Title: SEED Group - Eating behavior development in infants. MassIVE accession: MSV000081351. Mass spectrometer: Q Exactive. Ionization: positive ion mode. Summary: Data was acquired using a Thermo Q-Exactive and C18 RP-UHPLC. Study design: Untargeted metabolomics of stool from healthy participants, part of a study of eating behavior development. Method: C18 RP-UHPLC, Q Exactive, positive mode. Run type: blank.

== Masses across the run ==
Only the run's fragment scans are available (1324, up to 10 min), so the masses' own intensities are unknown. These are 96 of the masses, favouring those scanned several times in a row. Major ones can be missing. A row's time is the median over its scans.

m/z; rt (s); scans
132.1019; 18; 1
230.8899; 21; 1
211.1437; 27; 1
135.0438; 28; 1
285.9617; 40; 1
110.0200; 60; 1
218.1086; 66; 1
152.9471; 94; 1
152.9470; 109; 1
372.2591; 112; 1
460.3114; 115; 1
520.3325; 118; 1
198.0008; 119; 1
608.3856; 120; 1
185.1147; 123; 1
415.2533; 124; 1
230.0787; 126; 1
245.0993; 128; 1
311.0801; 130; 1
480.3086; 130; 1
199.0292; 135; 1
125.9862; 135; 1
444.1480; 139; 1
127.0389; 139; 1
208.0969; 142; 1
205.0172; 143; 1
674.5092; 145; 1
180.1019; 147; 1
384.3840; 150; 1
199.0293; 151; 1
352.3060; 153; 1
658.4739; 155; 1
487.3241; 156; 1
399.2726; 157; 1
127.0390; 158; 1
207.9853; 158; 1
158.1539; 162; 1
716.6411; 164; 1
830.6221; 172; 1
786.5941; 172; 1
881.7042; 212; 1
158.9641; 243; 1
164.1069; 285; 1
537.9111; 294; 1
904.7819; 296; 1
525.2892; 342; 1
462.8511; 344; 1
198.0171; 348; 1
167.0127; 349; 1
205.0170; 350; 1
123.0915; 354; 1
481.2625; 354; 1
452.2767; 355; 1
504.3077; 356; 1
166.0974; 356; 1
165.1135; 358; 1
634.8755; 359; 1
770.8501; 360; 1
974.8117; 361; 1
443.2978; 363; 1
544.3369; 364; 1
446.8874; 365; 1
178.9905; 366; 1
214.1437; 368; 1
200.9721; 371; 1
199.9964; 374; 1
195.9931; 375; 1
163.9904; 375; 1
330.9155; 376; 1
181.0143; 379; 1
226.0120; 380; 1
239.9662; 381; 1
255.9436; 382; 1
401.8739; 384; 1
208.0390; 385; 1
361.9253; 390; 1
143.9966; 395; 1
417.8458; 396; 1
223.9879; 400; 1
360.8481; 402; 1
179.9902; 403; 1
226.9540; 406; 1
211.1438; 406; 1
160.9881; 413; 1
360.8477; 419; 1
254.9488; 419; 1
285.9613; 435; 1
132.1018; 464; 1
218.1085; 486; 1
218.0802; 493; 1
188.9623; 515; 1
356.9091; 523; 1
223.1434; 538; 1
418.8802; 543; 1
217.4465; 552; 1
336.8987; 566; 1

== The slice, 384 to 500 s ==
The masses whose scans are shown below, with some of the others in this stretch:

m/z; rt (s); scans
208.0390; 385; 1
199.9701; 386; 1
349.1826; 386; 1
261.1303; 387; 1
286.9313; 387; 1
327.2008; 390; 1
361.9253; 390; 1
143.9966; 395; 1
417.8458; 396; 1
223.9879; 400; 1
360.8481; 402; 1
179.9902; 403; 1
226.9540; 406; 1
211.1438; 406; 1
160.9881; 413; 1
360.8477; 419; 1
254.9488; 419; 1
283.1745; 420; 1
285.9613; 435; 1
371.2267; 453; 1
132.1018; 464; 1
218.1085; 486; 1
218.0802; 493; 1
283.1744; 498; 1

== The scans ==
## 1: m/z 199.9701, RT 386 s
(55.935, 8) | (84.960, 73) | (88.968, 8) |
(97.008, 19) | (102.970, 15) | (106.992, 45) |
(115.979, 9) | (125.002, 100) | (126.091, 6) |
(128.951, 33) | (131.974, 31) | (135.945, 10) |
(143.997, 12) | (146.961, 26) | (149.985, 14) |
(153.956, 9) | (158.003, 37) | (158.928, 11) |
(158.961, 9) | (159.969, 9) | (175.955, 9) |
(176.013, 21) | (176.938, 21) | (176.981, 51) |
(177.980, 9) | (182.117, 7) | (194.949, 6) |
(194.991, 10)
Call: Likely inorganic or metal-containing ion. Estimated probability 0.80.

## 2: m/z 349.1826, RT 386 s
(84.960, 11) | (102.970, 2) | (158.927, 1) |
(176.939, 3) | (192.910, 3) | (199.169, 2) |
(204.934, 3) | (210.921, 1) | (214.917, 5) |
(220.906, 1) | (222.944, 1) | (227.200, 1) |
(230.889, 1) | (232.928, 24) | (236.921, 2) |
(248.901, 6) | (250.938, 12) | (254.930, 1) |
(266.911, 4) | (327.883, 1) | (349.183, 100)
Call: Best ion formula, uncertain: C14H30NaO8+. This ion alone may not settle the call.

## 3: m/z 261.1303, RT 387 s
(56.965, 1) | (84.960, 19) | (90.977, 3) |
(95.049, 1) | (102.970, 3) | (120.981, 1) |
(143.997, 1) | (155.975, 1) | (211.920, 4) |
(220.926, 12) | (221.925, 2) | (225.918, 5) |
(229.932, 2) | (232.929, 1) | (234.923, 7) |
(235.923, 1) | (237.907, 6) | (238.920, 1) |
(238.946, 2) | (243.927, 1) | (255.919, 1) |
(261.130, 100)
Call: Ion formula C10H22NaO6+; adduct and structure open. This ion alone may not settle the call.

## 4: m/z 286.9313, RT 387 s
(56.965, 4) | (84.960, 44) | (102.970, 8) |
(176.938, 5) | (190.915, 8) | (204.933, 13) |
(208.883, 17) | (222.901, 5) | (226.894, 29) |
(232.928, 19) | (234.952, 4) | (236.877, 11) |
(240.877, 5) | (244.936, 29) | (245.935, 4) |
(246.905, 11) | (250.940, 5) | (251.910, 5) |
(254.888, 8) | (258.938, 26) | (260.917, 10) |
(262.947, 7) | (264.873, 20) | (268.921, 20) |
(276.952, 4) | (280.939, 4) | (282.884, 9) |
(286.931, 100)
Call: Likely inorganic or metal-containing ion. Estimated probability 0.80.

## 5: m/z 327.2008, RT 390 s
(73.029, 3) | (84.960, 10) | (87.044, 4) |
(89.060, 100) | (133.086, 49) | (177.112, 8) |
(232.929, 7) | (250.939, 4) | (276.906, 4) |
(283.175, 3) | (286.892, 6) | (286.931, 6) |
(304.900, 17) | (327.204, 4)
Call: [M+H]+ of C14H30O8, probably heptaethylene glycol, OCCOCCOCCOCCOCCOCCOCCO. Estimated probability 0.81. Likely class: Organooxygen compounds.
Candidates for C14H30O8 [M+H]+, with the chance of each: heptaethylene glycol, OCCOCCOCCOCCOCCOCCOCCO: 0.81; other: 0.19
Peak formulas, by exact mass: 89.060 C4H9O2+; 133.086 C6H13O3+; 177.112 C8H17O4+; 327.204 C14H31O8+ precursor

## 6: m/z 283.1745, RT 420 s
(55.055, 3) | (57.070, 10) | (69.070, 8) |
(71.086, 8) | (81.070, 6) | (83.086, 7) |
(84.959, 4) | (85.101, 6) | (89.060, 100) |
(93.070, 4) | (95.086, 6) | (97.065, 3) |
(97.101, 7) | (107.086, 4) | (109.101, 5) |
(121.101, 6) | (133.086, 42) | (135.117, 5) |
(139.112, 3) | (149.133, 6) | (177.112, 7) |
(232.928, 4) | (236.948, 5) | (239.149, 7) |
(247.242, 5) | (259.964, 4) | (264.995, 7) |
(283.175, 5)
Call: Ion formula C12H27O7+; adduct and structure open. Possibly formed in the source. Estimated probability 1.00.
Peak formulas, by exact mass: 57.070 C4H9+; 69.070 C5H9+; 71.086 C5H11+; 81.070 C6H9+; 83.086 C6H11+; 85.101 C6H13+; 89.060 C4H9O2+; 93.070 C7H9+; 95.086 C7H11+; 97.101 C7H13+; 107.086 C8H11+; 109.101 C8H13+; 121.101 C9H13+; 133.086 C6H13O3+; 135.117 C10H15+; 149.133 C11H17+; 177.112 C8H17O4+; 239.149 C10H23O6+ loss of C2H4O; 283.175 C12H27O7+ precursor

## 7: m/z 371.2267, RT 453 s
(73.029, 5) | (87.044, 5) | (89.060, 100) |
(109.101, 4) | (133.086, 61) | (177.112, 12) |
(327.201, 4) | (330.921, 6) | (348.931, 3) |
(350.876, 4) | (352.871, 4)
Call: Octaethylene glycol, OCCOCCOCCOCCOCCOCCOCCOCCO; C16H34O9, [M+H]+. No standard was run. Estimated probability 0.90. Likely class: Organooxygen compounds.
Candidates for C16H34O9 [M+H]+, with the chance of each: Octaethylene glycol, OCCOCCOCCOCCOCCOCCOCCOCCO: 0.90; other: 0.10
Peak formulas, by exact mass: 73.029 C3H5O2+; 87.044 C4H7O2+; 89.060 C4H9O2+; 133.086 C6H13O3+; 177.112 C8H17O4+; 327.201 C14H31O8+ loss of C2H4O

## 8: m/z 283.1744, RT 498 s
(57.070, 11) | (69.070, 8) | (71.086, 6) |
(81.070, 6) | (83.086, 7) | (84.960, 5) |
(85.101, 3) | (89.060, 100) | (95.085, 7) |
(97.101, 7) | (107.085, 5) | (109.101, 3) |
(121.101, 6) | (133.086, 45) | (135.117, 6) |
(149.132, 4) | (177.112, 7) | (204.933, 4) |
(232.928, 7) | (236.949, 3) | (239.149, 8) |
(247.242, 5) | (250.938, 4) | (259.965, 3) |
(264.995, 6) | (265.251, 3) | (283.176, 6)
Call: Formula C12H26O7, ion [M+H]+. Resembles Hexaethylene glycol (OCCOCCOCCOCCOCCOCCO) but not peak for peak; possibly an isomer.
Peak formulas, by exact mass: 89.060 C4H9O2+; 133.086 C6H13O3+; 177.112 C8H17O4+; 239.149 C10H23O6+ loss of C2H4O; 283.176 C12H27O7+ precursor

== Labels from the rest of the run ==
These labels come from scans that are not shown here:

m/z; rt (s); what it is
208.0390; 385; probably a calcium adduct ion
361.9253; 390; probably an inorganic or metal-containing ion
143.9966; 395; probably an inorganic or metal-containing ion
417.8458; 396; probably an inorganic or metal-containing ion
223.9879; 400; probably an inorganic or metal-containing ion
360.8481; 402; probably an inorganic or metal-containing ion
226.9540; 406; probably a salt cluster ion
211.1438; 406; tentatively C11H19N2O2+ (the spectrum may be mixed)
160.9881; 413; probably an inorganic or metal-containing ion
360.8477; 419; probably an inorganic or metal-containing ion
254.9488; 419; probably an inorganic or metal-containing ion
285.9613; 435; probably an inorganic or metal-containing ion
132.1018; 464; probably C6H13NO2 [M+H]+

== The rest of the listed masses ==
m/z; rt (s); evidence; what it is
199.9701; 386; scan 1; probably an inorganic or metal-containing ion
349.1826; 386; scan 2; tentatively C14H30NaO8+
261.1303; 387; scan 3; probably C10H22NaO6+
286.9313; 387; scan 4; probably an inorganic or metal-containing ion
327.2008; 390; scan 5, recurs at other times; likely heptaethylene glycol, C14H30O8 [M+H]+, usually a lab contaminant (perhaps background, or a peak's tail)
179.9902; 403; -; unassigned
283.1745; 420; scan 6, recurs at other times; C12H27O7+ (perhaps background, or a peak's tail)
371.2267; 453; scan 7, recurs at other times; Octaethylene glycol, C16H34O9 [M+H]+, usually a lab contaminant (perhaps background, or a peak's tail)
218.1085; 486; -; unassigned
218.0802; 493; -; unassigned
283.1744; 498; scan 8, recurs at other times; tentatively Hexaethylene glycol or an isomer, C12H26O7 [M+H]+, usually a lab contaminant (perhaps background, or a peak's tail)